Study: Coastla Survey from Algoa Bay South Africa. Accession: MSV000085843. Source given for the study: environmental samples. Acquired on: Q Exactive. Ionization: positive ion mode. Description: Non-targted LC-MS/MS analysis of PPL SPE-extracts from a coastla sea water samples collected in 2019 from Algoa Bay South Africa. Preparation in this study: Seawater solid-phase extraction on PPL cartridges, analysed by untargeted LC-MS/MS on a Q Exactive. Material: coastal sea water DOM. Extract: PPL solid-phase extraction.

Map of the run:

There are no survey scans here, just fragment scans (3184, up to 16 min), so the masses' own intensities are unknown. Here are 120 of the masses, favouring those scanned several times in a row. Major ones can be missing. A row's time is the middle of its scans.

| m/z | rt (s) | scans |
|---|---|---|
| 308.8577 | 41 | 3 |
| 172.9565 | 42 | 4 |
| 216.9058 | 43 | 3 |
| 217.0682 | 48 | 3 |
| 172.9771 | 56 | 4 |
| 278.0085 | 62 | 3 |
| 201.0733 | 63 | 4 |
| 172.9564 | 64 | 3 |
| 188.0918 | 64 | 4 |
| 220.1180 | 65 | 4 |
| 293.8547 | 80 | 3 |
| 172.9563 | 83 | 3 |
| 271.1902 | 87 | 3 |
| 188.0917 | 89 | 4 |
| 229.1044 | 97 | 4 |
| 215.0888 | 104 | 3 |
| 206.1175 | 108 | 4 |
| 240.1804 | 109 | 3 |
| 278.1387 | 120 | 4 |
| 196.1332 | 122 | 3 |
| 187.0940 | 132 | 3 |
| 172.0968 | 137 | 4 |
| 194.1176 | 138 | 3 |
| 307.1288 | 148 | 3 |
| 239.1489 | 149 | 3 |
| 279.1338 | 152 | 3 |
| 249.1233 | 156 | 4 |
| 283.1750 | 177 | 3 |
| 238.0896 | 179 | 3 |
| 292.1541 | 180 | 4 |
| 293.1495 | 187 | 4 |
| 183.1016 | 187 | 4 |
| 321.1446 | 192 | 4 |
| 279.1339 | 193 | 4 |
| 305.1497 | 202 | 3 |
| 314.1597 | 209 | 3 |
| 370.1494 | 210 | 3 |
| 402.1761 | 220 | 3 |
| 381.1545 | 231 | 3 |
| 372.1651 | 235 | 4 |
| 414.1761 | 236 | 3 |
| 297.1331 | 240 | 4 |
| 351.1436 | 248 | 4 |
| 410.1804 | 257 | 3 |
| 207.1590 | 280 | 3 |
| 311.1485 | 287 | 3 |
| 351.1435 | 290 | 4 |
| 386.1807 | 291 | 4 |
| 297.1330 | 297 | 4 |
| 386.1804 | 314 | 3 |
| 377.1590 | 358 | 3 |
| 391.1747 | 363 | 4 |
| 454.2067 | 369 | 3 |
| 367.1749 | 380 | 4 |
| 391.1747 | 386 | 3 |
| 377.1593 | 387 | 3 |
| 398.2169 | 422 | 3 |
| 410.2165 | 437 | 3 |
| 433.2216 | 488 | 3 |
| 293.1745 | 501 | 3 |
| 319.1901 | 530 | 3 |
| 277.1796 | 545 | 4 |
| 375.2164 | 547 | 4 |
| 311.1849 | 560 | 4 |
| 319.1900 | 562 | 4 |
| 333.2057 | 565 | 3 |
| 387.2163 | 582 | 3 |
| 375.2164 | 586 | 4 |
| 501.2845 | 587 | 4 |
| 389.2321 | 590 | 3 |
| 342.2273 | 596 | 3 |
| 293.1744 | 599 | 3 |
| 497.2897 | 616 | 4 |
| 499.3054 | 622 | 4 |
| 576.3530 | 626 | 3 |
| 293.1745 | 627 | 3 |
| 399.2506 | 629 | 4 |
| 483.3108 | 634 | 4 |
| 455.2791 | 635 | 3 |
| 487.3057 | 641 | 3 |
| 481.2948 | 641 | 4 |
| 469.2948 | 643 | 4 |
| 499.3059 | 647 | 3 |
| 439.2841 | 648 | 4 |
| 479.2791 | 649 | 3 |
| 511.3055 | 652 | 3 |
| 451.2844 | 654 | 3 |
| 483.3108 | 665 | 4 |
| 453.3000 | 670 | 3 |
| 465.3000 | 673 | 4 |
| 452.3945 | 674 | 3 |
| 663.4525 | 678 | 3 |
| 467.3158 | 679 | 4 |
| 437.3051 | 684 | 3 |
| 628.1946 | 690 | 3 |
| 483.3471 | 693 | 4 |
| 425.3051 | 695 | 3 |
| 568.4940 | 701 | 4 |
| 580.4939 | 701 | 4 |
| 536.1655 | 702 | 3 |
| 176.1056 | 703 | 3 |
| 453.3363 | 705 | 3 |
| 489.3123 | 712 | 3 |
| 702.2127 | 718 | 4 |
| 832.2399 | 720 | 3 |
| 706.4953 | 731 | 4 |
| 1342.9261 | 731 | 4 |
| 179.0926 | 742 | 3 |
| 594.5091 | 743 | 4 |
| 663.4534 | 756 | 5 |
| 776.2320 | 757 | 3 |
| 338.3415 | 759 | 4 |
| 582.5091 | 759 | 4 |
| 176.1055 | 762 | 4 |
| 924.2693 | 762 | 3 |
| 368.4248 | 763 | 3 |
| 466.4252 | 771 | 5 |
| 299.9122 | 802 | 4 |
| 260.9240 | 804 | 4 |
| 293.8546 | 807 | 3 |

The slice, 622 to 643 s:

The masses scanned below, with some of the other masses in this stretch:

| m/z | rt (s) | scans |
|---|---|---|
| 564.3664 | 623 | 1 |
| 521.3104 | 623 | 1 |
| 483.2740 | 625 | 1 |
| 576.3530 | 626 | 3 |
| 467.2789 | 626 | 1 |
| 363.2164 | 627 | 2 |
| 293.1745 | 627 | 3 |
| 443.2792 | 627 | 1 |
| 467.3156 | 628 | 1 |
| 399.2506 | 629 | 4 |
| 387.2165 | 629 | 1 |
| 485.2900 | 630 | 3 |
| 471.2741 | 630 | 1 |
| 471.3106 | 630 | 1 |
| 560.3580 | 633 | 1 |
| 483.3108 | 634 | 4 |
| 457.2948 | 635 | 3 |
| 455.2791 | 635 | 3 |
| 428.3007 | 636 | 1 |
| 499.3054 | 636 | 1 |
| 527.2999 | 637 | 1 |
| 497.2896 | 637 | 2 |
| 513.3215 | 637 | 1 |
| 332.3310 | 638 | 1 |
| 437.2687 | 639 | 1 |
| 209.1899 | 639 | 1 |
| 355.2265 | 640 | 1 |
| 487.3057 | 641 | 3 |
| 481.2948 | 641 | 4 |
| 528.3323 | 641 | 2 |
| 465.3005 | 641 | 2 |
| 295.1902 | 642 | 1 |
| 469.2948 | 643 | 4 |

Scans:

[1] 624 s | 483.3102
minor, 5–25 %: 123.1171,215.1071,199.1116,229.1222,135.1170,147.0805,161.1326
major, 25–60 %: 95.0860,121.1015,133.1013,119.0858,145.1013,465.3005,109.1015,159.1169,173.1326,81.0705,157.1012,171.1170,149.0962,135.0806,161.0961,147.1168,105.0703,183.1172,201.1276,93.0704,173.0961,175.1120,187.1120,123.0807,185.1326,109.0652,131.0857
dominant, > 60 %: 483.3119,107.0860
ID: Level 3: related to the [M+H]+ ion of 11-Anhydro-16-oxoalisol A, CC(CC(O)C(O)C(C)(C)O)C1=C2C=CC3C4(C)CCC(=O)C(C)(C)C4CCC3(C)C2(C)CC1=O, with -H4 (-4.0313 Da). Likely C30H42O5, observed as [M+H]+. The formula is firmer than the structure.
Annotated peaks: 81.0705 C6H9+; 93.0704 C7H9+; 95.0860 C7H11+; 105.0703 C8H9+; 107.0860 C8H11+; 109.1015 C8H13+; 119.0858 C9H11+; 123.1171 C9H15+; 131.0857 C10H11+; 135.1170 C10H15+; 147.0805 C10H11O+; 147.1168 C11H15+; 161.1326 C12H17+; 171.1170 C13H15+; 173.1326 C13H17+; 183.1172 C14H15+; 185.1326 C14H17+; 199.1116 C14H15O+; 201.1276 C14H17O+; 483.3119 C30H43O5+ precursor

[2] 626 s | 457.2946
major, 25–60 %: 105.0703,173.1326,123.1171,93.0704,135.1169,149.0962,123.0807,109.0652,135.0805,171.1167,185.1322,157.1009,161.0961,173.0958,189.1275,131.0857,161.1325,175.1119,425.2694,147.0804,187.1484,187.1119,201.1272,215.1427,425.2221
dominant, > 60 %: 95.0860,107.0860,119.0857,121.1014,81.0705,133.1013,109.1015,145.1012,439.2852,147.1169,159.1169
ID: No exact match. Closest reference: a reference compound, CC(C(=O)O)C1CCC2(C)C3C(=O)C=C4C(CCC(=O)C4(C)C)C3(C)CCC12C ([M+H]+ 401.2686), shifted by +56.0262 (+C3H4O). Formula C28H40O5, [M+H]+. Treat the relationship as a lead only.
Annotated peaks: 81.0705 C6H9+; 93.0704 C7H9+; 95.0860 C7H11+; 105.0703 C8H9+; 107.0860 C8H11+; 109.0652 C7H9O+; 109.1015 C8H13+; 119.0857 C9H11+; 123.1171 C9H15+; 131.0857 C10H11+; 135.1169 C10H15+; 147.0804 C10H11O+; 147.1169 C11H15+; 161.1325 C12H17+; 171.1167 C13H15+; 173.1326 C13H17+; 189.1275 C13H17O+; 201.1272 C14H17O+; 215.1427 C15H19O+; 439.2852 C28H39O4+ (H2O lost)

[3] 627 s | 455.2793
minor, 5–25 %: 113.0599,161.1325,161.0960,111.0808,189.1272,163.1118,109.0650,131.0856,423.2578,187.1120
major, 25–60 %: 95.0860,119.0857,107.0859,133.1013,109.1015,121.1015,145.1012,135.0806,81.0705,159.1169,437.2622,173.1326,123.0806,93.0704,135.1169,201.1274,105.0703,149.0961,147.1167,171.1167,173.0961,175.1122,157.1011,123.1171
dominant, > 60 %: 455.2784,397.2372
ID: Ion formula probably C28H39O5+. (p = 0.90).
Annotated peaks: 81.0705 C6H9+; 93.0704 C7H9+; 95.0860 C7H11+; 105.0703 C8H9+; 107.0859 C8H11+; 109.0650 C7H9O+; 109.1015 C8H13+; 111.0808 C7H11O+; 113.0599 C6H9O2+; 119.0857 C9H11+; 123.1171 C9H15+; 131.0856 C10H11+; 135.1169 C10H15+; 147.1167 C11H15+; 161.1325 C12H17+; 163.1118 C11H15O+; 171.1167 C13H15+; 173.1326 C13H17+; 189.1272 C13H17O+; 201.1274 C14H17O+; 397.2372 C25H33O4+ (C3H6O lost); 455.2784 C28H39O5+ precursor

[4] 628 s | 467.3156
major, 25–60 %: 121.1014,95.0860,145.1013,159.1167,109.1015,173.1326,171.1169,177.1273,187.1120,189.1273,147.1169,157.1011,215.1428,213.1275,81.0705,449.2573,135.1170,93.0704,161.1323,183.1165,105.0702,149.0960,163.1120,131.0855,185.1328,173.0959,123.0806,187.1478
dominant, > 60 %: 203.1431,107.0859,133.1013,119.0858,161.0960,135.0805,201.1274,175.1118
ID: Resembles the [M+H]+ spectrum of Orbifomitellic acid (CC(C)=CCCC(C)C1CCC2(C)C3=C(CCC12C)C1(C)CCC(O)C(C)(C(=O)O)C1CC3=O, m/z 471.3469); the precursor differs by -H4. Ion C30H43O4+, neutral C30H42O4. The scaffold is a hypothesis.
Annotated peaks: 105.0702 C8H9+; 107.0859 C8H11+; 109.1015 C8H13+; 119.0858 C9H11+; 131.0855 C10H11+; 135.1170 C10H15+; 147.1169 C11H15+; 161.1323 C12H17+; 171.1169 C13H15+; 173.1326 C13H17+; 183.1165 C14H15+; 185.1328 C14H17+; 187.1478 C14H19+; 189.1273 C13H17O+; 201.1274 C14H17O+; 203.1431 C14H19O+; 213.1275 C15H17O+

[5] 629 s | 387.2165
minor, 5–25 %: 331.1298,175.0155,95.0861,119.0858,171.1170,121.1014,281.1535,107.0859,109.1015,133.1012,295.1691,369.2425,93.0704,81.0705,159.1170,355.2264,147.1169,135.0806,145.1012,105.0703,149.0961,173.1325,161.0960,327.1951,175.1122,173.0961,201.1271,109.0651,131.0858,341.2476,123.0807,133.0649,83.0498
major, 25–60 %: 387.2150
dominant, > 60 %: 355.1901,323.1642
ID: Composition C23H31O5+; not identified further. (p = 1.00).
Annotated peaks: 81.0705 C6H9+; 83.0498 C5H7O+; 93.0704 C7H9+; 95.0861 C7H11+; 105.0703 C8H9+; 107.0859 C8H11+; 109.0651 C7H9O+; 109.1015 C8H13+; 119.0858 C9H11+; 131.0858 C10H11+; 133.0649 C9H9O+; 147.1169 C11H15+; 171.1170 C13H15+; 173.1325 C13H17+; 201.1271 C14H17O+; 281.1535 C19H21O2+; 295.1691 C20H23O2+ (C3H8O3 lost); 323.1642 C21H23O3+; 327.1951 C21H27O3+ (C2H4O2 lost); 355.1901 C22H27O4+ (CH4O lost); 387.2150 C23H31O5+ precursor

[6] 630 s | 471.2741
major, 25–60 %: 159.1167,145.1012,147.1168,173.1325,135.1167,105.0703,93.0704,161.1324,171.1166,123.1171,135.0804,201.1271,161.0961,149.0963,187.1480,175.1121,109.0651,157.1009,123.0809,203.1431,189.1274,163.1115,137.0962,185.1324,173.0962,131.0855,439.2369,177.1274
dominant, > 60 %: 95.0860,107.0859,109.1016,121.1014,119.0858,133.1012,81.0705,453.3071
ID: Composition C28H39O6+; not identified further. (p = 0.99).
Annotated peaks: 81.0705 C6H9+; 93.0704 C7H9+; 95.0860 C7H11+; 105.0703 C8H9+; 107.0859 C8H11+; 109.0651 C7H9O+; 109.1016 C8H13+; 119.0858 C9H11+; 123.1171 C9H15+; 131.0855 C10H11+; 135.1167 C10H15+; 137.0962 C9H13O+; 147.1168 C11H15+; 161.1324 C12H17+; 163.1115 C11H15O+; 171.1166 C13H15+; 173.1325 C13H17+; 177.1274 C12H17O+; 185.1324 C14H17+; 187.1480 C14H19+; 189.1274 C13H17O+; 201.1271 C14H17O+; 203.1431 C14H19O+

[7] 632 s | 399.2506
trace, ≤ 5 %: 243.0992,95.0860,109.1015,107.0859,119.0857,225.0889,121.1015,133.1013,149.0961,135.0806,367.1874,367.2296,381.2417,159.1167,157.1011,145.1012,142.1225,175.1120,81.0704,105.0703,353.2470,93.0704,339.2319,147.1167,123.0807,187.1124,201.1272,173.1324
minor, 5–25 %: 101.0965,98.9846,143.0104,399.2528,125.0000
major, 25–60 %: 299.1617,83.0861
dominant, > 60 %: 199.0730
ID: Formula C18H39O7P, ion [M+H]+. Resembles Tri(butoxyethyl)phosphate (CCCCOCCOP(=O)(OCCOCCCC)OCCOCCCC) but not peak for peak; possibly an isomer. Belongs to Organic acids and derivatives > Organic phosphoric acids and derivatives.
Annotated peaks: 83.0861 C6H11+; 98.9846 H4O4P+; 101.0965 C6H13O+; 125.0000 C2H6O4P+; 143.0104 C2H8O5P+; 199.0730 C6H16O5P+; 225.0889 C8H18O5P+; 243.0992 C8H20O6P+; 299.1617 C12H28O6P+; 399.2528 C18H40O7P+ precursor

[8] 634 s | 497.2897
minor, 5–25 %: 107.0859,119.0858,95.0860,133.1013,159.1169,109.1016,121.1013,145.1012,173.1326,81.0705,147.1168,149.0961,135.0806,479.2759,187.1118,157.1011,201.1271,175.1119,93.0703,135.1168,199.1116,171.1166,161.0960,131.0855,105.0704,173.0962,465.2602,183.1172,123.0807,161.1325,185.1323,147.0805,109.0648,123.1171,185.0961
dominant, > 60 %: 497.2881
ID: Composition C30H41O6+; not identified further. (p = 1.00).
Annotated peaks: 81.0705 C6H9+; 93.0703 C7H9+; 95.0860 C7H11+; 105.0704 C8H9+; 107.0859 C8H11+; 109.0648 C7H9O+; 109.1016 C8H13+; 119.0858 C9H11+; 123.1171 C9H15+; 131.0855 C10H11+; 135.1168 C10H15+; 147.0805 C10H11O+; 147.1168 C11H15+; 161.1325 C12H17+; 171.1166 C13H15+; 173.1326 C13H17+; 183.1172 C14H15+; 185.0961 C13H13O+; 185.1323 C14H17+; 199.1116 C14H15O+; 201.1271 C14H17O+; 497.2881 C30H41O6+ precursor

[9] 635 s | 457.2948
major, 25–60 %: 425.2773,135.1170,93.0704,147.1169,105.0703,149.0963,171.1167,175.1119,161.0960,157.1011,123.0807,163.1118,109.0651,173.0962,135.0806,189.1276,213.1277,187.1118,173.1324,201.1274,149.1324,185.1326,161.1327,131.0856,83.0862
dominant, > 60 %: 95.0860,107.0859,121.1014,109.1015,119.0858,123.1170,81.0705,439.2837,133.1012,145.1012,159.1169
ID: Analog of 11-Anhydro-16-oxoalisol A (CC(CC(O)C(O)C(C)(C)O)C1=C2C=CC3C4(C)CCC(=O)C(C)(C)C4CCC3(C)C2(C)CC1=O); mass difference -30.0470, -C2H6. Formula C28H40O5, [M+H]+. The link is tentative.
Annotated peaks: 81.0705 C6H9+; 93.0704 C7H9+; 95.0860 C7H11+; 105.0703 C8H9+; 107.0859 C8H11+; 109.1015 C8H13+; 119.0858 C9H11+; 123.1170 C9H15+; 131.0856 C10H11+; 135.1170 C10H15+; 147.1169 C11H15+; 161.1327 C12H17+; 163.1118 C11H15O+; 171.1167 C13H15+; 173.1324 C13H17+; 185.1326 C14H17+; 189.1276 C13H17O+; 201.1274 C14H17O+

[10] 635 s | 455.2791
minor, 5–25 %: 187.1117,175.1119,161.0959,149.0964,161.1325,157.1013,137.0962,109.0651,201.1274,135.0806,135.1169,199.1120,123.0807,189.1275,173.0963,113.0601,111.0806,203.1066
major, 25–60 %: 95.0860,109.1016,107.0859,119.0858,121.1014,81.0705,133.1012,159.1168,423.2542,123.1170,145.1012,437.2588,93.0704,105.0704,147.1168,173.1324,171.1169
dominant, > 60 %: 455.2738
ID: Level 3: related to the [M+H]+ ion of 5-[5-(acetyloxymethyl)-1,2,4a-trimethyl-7-oxo-3,4,8,8a-tetrahydro-2H-naphthalen-1-yl]-3-methylpentanoic acid, CC(=O)OCC1=CC(=O)CC2C1(C)CCC(C)C2(C)CCC(C)CC(=O)O, with +C6H4 (+76.0313 Da). Ion C28H39O5+, neutral C28H38O5. The link is tentative.
Annotated peaks: 81.0705 C6H9+; 93.0704 C7H9+; 95.0860 C7H11+; 105.0704 C8H9+; 107.0859 C8H11+; 109.0651 C7H9O+; 109.1016 C8H13+; 119.0858 C9H11+; 123.1170 C9H15+; 135.1169 C10H15+; 147.1168 C11H15+; 161.1325 C12H17+; 171.1169 C13H15+; 173.1324 C13H17+; 189.1275 C13H17O+; 199.1120 C14H15O+

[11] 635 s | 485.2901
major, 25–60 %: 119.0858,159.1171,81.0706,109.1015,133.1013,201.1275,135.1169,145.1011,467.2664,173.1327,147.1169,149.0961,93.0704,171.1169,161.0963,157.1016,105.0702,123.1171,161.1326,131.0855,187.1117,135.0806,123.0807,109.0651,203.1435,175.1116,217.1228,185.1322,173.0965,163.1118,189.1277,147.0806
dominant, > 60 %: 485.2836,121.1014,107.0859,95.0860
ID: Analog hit: 5-(4-acetyloxy-3-hydroxy-2,5,5,8a-tetramethyl-3,4,4a,6,7,8-hexahydronaphthalen-1-yl)-3-methylpentanoic acid | CC(=O)OC1C(O)C(C)=C(CCC(C)CC(=O)O)C2(C)CCCC(C)(C)C12 | [M+H]+ | delta +104.0262 | +C7H4O. So [M+H]+ of C29H40O6. The scaffold is a hypothesis.
Annotated peaks: 81.0706 C6H9+; 93.0704 C7H9+; 95.0860 C7H11+; 105.0702 C8H9+; 107.0859 C8H11+; 109.0651 C7H9O+; 109.1015 C8H13+; 119.0858 C9H11+; 123.1171 C9H15+; 131.0855 C10H11+; 135.1169 C10H15+; 147.1169 C11H15+; 161.1326 C12H17+; 163.1118 C11H15O+; 171.1169 C13H15+; 173.1327 C13H17+; 185.1322 C14H17+; 189.1277 C13H17O+; 201.1275 C14H17O+; 203.1435 C14H19O+

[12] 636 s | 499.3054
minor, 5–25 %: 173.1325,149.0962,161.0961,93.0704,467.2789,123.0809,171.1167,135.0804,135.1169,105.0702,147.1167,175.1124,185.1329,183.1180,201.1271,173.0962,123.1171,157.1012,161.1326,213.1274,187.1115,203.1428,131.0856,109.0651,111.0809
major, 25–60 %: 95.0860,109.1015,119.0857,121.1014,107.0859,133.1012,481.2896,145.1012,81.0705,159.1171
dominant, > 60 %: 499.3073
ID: Composition C30H43O6+; not identified further. (p = 1.00).
Annotated peaks: 81.0705 C6H9+; 93.0704 C7H9+; 95.0860 C7H11+; 105.0702 C8H9+; 107.0859 C8H11+; 109.0651 C7H9O+; 109.1015 C8H13+; 111.0809 C7H11O+; 119.0857 C9H11+; 123.1171 C9H15+; 131.0856 C10H11+; 135.1169 C10H15+; 147.1167 C11H15+; 161.1326 C12H17+; 171.1167 C13H15+; 173.1325 C13H17+; 183.1180 C14H15+; 185.1329 C14H17+; 201.1271 C14H17O+; 203.1428 C14H19O+; 213.1274 C15H17O+; 467.2789 C29H39O5+ (CH4O lost); 499.3073 C30H43O6+ precursor

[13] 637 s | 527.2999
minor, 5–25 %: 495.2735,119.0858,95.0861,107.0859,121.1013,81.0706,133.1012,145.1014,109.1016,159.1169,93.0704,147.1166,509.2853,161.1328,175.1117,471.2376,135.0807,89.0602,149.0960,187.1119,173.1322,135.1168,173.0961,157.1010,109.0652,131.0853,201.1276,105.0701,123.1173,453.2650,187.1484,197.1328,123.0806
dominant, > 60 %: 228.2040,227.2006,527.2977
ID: Low-mass fragments fit 161.1328 C12H17+, 147.1166 C11H15+, 135.1168 C10H15+, 131.0853 C10H11+, 123.1173 C9H15+, 119.0858 C9H11+, 109.1016 C8H13+, 109.0652 C7H9O+, 107.0859 C8H11+, 105.0701 C8H9+, 95.0861 C7H11+, 93.0704 C7H9+, 89.0602 C4H9O2+.

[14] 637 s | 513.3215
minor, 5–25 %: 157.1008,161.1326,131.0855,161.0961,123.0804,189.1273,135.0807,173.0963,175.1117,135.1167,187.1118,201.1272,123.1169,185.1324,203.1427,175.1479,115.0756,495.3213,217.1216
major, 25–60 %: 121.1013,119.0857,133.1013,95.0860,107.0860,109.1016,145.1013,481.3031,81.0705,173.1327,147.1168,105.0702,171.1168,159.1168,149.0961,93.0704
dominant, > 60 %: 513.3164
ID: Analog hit: Alisol C monoacetate | CC(=O)OC(CC(C)C1=C2CC(O)C3C4(C)CCC(=O)C(C)(C)C4CCC3(C)C2(C)CC1=O)C1OC1(C)C | [M+H]+ | delta -16.0313 | -CH4. Formula C31H44O6, [M+H]+. The formula is firmer than the structure.
Annotated peaks: 81.0705 C6H9+; 93.0704 C7H9+; 95.0860 C7H11+; 105.0702 C8H9+; 107.0860 C8H11+; 109.1016 C8H13+; 119.0857 C9H11+; 123.1169 C9H15+; 131.0855 C10H11+; 135.1167 C10H15+; 147.1168 C11H15+; 161.1326 C12H17+; 171.1168 C13H15+; 173.1327 C13H17+; 185.1324 C14H17+; 201.1272 C14H17O+; 513.3164 C31H45O6+ precursor

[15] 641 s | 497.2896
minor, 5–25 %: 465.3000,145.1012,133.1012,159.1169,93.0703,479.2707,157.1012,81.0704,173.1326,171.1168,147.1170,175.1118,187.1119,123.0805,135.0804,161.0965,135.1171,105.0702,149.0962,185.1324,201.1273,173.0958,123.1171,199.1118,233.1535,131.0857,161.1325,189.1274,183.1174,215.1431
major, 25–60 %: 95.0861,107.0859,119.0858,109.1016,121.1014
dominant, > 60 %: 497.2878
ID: Composition C30H41O6+; not identified further. (p = 1.00).
Annotated peaks: 81.0704 C6H9+; 93.0703 C7H9+; 95.0861 C7H11+; 105.0702 C8H9+; 107.0859 C8H11+; 109.1016 C8H13+; 119.0858 C9H11+; 123.1171 C9H15+; 131.0857 C10H11+; 135.1171 C10H15+; 147.1170 C11H15+; 161.1325 C12H17+; 171.1168 C13H15+; 173.1326 C13H17+; 183.1174 C14H15+; 185.1324 C14H17+; 189.1274 C13H17O+; 199.1118 C14H15O+; 201.1273 C14H17O+; 215.1431 C15H19O+; 233.1535 C15H21O2+; 497.2878 C30H41O6+ precursor

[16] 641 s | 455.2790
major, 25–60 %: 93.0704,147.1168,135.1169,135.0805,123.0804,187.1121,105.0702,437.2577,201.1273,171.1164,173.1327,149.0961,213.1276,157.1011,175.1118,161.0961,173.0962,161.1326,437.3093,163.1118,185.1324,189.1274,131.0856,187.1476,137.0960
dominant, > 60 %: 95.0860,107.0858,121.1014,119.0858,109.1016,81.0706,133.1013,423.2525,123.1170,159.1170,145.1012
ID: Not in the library, but it fragments like 5-[5-(acetyloxymethyl)-1,2,4a-trimethyl-7-oxo-3,4,8,8a-tetrahydro-2H-naphthalen-1-yl]-3-methylpentanoic acid (CC(=O)OCC1=CC(=O)CC2C1(C)CCC(C)C2(C)CCC(C)CC(=O)O) offset by +76.0313 = +C6H4. So [M+H]+ of C28H38O5. The link is tentative.
Annotated peaks: 81.0706 C6H9+; 93.0704 C7H9+; 95.0860 C7H11+; 105.0702 C8H9+; 107.0858 C8H11+; 109.1016 C8H13+; 119.0858 C9H11+; 123.1170 C9H15+; 131.0856 C10H11+; 135.1169 C10H15+; 147.1168 C11H15+; 161.1326 C12H17+; 163.1118 C11H15O+; 171.1164 C13H15+; 173.1327 C13H17+; 185.1324 C14H17+; 187.1476 C14H19+; 189.1274 C13H17O+

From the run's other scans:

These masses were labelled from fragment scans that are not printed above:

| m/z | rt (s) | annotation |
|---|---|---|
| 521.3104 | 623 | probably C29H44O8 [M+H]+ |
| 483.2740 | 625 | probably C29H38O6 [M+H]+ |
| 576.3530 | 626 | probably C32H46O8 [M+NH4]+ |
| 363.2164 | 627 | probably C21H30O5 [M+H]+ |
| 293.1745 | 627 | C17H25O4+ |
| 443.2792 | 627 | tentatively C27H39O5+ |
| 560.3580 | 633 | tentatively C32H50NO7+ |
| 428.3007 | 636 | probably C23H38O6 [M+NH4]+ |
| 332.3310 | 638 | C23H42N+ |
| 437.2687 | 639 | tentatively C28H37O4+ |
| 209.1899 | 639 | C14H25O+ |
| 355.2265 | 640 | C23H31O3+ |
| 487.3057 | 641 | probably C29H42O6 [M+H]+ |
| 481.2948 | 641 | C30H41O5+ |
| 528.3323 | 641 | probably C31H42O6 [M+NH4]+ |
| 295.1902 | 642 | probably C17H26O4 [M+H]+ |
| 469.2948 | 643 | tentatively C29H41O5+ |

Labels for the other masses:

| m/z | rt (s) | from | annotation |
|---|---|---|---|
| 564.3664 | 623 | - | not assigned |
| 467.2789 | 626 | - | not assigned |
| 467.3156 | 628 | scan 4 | probably C30H42O4 [M+H]+ |
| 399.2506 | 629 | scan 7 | tentatively Tri(butoxyethyl)phosphate or an isomer, C18H39O7P [M+H]+, usually a lab contaminant |
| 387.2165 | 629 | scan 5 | C23H31O5+ |
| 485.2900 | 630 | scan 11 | probably C29H40O6 [M+H]+ |
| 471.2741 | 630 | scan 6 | C28H39O6+ |
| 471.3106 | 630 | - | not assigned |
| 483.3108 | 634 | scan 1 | probably C30H42O5 [M+H]+ |
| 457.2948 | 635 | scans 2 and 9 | probably C28H40O5 [M+H]+ |
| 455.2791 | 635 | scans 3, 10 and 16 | probably C28H38O5 [M+H]+ |
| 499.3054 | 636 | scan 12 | C30H43O6+ |
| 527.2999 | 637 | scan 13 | not assigned |
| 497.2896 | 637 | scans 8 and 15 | C30H41O6+ |
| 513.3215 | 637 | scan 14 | probably C31H44O6 [M+H]+ |
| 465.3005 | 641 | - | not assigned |